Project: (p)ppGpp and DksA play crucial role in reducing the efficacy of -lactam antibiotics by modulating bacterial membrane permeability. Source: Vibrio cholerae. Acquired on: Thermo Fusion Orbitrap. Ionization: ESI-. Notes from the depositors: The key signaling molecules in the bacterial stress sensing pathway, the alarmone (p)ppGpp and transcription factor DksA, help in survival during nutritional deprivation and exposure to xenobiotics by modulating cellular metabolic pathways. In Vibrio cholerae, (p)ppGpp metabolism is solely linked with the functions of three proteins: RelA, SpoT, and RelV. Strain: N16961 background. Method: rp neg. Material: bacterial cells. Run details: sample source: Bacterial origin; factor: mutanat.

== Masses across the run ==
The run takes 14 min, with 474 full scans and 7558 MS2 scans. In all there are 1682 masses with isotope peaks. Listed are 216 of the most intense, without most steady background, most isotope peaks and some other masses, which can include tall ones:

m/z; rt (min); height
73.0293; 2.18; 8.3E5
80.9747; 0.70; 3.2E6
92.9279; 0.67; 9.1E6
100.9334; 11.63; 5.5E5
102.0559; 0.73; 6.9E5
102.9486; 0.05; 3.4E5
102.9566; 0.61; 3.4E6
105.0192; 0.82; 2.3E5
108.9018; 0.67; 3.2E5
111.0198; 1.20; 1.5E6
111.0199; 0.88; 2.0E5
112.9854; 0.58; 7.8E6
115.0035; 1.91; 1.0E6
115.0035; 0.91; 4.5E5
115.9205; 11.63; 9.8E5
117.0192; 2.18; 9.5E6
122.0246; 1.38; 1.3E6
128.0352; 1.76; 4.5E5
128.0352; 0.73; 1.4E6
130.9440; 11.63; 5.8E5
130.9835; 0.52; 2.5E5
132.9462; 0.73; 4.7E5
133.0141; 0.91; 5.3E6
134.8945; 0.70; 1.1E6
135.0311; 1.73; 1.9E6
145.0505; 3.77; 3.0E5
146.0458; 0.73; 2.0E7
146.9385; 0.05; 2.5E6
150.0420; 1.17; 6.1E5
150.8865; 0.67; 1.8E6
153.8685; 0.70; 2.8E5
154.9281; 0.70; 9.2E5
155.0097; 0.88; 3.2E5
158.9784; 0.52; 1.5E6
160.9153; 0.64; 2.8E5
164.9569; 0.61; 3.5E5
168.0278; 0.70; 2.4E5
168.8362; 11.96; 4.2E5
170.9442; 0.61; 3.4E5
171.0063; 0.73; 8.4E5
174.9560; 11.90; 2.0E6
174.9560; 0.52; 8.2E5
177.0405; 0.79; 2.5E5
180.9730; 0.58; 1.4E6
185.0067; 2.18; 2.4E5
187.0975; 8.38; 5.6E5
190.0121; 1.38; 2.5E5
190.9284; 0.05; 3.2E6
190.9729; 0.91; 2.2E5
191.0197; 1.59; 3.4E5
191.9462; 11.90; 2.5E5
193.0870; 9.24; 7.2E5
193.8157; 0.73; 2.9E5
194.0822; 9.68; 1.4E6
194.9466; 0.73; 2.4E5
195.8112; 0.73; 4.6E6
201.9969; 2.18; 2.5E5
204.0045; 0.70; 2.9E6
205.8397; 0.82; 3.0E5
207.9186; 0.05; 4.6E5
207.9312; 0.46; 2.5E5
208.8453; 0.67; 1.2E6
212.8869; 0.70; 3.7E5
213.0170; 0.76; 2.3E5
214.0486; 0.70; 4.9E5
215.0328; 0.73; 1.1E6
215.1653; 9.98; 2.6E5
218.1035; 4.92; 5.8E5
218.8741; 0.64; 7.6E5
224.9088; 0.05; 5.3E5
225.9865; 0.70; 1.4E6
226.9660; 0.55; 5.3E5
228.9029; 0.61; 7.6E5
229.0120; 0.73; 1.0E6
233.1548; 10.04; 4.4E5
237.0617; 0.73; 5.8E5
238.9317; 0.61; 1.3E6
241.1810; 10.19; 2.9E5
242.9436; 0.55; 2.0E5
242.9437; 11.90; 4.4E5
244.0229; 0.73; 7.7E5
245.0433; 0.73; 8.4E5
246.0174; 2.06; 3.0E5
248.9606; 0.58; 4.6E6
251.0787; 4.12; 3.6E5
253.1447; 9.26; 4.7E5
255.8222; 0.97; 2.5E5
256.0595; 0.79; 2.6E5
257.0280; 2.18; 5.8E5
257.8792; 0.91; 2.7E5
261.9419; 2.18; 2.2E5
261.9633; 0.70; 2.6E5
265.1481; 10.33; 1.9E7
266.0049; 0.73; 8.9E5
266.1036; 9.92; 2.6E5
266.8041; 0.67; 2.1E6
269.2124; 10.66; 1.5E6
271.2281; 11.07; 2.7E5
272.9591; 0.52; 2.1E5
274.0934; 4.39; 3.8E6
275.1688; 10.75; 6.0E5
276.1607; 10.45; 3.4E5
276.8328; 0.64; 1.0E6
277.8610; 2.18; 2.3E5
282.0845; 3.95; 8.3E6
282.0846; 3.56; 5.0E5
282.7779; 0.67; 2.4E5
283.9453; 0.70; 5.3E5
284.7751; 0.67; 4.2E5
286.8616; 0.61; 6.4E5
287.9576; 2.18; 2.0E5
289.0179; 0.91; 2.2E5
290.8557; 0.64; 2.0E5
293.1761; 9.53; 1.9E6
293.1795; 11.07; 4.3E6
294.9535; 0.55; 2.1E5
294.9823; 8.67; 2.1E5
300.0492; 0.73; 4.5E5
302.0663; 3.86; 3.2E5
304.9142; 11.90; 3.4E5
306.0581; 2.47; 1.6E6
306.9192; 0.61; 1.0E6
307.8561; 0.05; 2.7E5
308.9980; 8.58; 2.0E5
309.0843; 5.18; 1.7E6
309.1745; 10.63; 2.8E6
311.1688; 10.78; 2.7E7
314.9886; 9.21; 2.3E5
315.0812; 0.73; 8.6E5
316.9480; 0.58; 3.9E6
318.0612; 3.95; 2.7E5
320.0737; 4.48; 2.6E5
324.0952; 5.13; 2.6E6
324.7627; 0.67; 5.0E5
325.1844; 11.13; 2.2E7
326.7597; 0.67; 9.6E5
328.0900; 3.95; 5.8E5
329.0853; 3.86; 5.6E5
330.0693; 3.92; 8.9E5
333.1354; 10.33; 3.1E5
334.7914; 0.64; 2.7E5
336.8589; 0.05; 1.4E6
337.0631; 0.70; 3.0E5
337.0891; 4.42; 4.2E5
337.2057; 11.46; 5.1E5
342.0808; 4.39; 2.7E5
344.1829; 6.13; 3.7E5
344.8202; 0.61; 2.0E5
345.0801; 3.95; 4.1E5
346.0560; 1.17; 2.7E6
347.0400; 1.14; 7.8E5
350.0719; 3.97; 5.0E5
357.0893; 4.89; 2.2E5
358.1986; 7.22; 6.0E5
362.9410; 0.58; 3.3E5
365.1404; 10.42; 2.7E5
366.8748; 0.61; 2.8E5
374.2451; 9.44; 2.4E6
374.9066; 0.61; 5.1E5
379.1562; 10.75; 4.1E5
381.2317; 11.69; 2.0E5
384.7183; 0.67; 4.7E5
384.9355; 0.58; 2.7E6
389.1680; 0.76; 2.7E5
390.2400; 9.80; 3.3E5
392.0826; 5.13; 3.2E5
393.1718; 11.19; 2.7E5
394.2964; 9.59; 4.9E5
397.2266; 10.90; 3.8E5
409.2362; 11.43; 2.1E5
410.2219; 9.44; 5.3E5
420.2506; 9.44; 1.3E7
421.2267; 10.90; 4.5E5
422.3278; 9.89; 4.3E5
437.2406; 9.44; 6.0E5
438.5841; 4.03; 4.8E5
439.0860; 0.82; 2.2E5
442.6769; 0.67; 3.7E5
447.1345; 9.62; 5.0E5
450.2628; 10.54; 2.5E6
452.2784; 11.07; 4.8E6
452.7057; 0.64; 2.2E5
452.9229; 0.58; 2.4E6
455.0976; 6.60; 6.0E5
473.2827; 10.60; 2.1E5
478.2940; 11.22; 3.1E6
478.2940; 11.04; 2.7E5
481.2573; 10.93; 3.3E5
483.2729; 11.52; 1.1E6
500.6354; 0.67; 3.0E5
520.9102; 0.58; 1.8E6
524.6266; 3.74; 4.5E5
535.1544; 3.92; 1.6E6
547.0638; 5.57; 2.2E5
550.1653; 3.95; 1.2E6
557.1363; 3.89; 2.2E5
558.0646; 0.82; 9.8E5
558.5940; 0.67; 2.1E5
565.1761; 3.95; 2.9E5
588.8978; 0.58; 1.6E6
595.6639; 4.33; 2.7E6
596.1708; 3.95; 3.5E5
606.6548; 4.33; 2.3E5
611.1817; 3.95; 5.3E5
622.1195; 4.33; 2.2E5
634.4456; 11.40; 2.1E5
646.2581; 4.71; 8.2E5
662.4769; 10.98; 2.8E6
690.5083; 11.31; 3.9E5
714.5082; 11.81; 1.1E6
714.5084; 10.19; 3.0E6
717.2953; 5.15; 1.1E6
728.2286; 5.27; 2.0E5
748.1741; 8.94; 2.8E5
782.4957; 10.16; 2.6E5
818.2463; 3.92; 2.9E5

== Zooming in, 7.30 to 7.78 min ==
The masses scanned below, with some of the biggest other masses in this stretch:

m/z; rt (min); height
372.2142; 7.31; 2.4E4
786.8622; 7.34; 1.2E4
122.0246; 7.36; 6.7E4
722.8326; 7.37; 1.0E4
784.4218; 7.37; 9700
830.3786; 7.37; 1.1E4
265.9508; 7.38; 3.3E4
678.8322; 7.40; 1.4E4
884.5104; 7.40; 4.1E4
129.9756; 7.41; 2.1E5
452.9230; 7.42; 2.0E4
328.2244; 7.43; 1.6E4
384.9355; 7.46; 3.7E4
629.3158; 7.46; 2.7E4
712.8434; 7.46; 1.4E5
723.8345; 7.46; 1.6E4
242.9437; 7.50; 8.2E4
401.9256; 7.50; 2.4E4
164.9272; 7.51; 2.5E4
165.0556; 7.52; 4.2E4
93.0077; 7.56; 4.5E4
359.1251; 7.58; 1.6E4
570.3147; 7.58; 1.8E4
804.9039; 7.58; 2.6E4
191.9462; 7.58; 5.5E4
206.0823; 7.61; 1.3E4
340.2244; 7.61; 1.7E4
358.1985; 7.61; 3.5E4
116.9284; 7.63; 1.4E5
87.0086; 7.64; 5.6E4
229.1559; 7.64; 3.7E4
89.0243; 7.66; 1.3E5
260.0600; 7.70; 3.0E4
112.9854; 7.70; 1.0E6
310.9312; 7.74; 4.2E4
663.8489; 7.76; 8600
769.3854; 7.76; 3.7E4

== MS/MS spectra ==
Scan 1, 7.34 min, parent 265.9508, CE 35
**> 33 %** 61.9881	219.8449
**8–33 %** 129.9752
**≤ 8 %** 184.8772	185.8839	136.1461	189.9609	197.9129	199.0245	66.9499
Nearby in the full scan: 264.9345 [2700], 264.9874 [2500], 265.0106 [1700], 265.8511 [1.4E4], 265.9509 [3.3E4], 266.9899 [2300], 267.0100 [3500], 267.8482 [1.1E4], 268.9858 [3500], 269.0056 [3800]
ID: Likely salt cluster ion: C3H3NO9Na3-.

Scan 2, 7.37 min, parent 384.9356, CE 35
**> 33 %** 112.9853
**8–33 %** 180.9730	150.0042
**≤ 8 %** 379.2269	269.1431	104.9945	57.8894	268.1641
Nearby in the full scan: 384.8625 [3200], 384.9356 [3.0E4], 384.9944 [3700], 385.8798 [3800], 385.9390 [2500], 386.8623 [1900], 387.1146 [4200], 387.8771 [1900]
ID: Likely inorganic or metal-containing ion.

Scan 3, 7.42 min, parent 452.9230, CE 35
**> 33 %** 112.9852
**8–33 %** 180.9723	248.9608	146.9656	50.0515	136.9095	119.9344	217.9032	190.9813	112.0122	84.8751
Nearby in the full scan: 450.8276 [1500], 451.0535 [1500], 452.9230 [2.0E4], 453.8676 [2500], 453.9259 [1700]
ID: Likely inorganic or metal-containing ion.

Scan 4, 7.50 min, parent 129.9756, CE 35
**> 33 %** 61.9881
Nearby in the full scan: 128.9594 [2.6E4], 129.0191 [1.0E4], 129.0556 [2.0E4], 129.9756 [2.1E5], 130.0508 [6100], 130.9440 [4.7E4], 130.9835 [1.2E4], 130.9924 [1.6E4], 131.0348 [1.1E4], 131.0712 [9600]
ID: Likely inorganic or metal-containing ion. A better scan would help confirm this.

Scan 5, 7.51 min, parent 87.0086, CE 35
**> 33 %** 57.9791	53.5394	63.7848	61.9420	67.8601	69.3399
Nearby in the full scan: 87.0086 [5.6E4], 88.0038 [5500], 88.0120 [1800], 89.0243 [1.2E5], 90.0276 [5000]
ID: The ion is C3H3O3-. May be an in-source fragment. Much of the strong signal is not assigned to this ion.

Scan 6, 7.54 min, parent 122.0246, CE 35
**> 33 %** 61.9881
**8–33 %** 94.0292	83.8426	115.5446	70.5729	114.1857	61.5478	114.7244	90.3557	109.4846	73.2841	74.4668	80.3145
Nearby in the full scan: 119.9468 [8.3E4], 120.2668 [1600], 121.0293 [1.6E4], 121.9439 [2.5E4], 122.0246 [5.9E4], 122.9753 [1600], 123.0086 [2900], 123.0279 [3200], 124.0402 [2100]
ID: Tentative composition C6H4NO2-. Much of the strong signal is not assigned to this ion.

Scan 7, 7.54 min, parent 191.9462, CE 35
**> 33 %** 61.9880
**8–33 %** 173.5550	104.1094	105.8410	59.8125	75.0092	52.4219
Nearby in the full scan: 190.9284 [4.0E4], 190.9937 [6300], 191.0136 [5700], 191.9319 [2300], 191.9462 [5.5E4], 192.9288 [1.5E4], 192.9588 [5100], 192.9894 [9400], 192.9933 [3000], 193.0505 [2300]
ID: Likely inorganic or metal-containing ion. A better scan would help confirm this.

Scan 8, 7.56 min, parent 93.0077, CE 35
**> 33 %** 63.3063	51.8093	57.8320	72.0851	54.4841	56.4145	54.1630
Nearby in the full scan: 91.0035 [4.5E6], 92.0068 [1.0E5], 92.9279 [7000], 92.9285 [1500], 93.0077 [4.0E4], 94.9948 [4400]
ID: Likely inorganic or metal-containing ion. A better scan would help confirm this.

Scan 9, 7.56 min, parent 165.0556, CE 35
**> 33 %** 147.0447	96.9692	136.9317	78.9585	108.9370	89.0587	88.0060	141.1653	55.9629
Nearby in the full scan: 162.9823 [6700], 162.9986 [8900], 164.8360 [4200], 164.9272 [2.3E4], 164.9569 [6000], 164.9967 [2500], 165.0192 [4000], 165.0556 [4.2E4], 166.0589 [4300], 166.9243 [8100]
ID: The ion is C9H9O3-. Much of the strong signal is not assigned to this ion.

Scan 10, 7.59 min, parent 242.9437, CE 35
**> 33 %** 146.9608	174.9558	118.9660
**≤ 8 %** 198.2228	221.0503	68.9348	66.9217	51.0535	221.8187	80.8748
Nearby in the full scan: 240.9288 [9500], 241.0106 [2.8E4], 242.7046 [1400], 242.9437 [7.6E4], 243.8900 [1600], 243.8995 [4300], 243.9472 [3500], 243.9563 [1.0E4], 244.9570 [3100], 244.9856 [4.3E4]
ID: Likely inorganic or metal-containing ion. A better scan would help confirm this.

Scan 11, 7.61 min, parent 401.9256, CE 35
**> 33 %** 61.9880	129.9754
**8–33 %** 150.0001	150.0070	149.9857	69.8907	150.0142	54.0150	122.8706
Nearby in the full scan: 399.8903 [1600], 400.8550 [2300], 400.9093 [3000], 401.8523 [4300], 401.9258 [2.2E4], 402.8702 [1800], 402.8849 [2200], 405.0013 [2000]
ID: Likely salt cluster ion: C5H5NO13Na5-.

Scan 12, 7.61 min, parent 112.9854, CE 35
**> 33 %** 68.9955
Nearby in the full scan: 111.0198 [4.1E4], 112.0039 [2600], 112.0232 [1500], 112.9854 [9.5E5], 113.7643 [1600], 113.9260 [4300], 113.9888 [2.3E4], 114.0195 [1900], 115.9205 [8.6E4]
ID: [M-H]- of C2HF3O2, probably Trifluoroacetic acid, O=C(O)C(F)(F)F.
Assigned peaks: 68.9955: CF3- loss of CO2
Structure candidates for C2HF3O2 [M-H]-, most likely first: Trifluoroacetic acid, O=C(O)C(F)(F)F: 0.81 | something else: 0.19

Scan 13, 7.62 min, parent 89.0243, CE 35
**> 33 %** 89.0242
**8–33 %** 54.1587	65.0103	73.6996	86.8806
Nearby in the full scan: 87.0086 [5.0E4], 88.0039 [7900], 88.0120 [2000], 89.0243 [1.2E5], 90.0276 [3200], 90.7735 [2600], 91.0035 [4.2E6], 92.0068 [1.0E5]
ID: Tentative composition C3H5O3-. May be an in-source fragment.

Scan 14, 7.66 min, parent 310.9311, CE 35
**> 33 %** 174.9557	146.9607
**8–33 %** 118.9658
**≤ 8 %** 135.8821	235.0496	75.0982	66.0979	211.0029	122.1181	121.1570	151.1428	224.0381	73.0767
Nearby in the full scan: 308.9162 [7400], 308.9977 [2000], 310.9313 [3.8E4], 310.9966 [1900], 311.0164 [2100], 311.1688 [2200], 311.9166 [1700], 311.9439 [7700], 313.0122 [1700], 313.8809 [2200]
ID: Likely inorganic or metal-containing ion.

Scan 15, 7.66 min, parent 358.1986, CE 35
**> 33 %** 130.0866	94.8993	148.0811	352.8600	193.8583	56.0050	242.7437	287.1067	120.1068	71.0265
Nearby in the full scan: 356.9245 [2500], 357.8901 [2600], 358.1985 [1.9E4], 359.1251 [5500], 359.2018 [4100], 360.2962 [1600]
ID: The ion is C16H28N3O6-. A better scan would help confirm this. Much of the strong signal is not assigned to this ion.

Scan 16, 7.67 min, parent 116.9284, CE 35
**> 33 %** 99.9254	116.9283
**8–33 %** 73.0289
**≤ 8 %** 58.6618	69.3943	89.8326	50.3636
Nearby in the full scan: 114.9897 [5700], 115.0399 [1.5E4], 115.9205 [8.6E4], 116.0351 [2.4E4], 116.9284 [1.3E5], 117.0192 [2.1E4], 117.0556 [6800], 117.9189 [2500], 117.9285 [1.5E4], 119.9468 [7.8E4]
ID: Likely inorganic or metal-containing ion. A better scan would help confirm this.

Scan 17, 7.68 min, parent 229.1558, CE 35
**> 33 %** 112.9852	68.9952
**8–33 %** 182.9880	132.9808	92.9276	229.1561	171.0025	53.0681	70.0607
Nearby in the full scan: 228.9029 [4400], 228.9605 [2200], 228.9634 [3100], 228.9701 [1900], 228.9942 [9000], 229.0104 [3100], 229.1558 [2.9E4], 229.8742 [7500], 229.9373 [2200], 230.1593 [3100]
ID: Tentative composition C11H21N2O3-. May be an in-source fragment. Much of the strong signal is not assigned to this ion. The spectrum may be mixed.

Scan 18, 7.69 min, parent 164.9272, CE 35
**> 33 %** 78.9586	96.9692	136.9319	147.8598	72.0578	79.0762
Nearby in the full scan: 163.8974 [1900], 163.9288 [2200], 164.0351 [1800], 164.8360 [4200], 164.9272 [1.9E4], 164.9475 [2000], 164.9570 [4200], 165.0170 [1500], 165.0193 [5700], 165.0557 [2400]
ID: Likely inorganic or metal-containing ion. The spectrum may be mixed.

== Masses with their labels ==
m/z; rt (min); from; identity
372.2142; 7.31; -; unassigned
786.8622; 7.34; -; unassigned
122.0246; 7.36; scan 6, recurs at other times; tentatively C6H4NO2- (the spectrum may be mixed) (perhaps background, or a peak's tail)
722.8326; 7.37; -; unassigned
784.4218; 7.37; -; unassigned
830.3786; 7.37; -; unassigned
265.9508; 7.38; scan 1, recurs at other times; probably a salt cluster ion (perhaps background, or a peak's tail)
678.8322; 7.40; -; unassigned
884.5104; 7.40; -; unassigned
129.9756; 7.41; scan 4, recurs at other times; probably an inorganic or metal-containing ion (perhaps background, or a peak's tail)
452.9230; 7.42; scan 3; probably an inorganic or metal-containing ion
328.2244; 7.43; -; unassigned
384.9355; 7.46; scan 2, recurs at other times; probably an inorganic or metal-containing ion (perhaps background, or a peak's tail)
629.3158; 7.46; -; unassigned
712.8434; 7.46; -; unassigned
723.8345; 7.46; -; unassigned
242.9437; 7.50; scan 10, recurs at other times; probably an inorganic or metal-containing ion (perhaps background, or a peak's tail)
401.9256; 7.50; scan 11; probably a salt cluster ion
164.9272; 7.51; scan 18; probably an inorganic or metal-containing ion
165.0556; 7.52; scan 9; probably C9H9O3- (the spectrum may be mixed)
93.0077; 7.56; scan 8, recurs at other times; probably an inorganic or metal-containing ion (perhaps background, or a peak's tail)
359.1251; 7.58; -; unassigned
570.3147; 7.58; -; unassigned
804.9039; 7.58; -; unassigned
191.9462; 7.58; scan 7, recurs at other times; probably an inorganic or metal-containing ion (perhaps background, or a peak's tail)
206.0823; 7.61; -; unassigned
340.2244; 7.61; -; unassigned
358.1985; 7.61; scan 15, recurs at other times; probably C16H28N3O6- (the spectrum may be mixed) (perhaps background, or a peak's tail)
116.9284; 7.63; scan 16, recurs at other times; probably an inorganic or metal-containing ion (perhaps background, or a peak's tail)
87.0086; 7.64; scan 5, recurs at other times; probably C3H3O3- (the spectrum may be mixed) (perhaps background, or a peak's tail)
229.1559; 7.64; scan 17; tentatively C11H21N2O3- (the spectrum may be mixed)
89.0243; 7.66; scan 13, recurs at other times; tentatively C3H5O3- (perhaps background, or a peak's tail)
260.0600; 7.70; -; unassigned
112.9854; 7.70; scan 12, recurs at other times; likely Trifluoroacetic acid, C2HF3O2 [M-H]-, usually a lab contaminant (perhaps background, or a peak's tail)
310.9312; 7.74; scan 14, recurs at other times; probably an inorganic or metal-containing ion (perhaps background, or a peak's tail)
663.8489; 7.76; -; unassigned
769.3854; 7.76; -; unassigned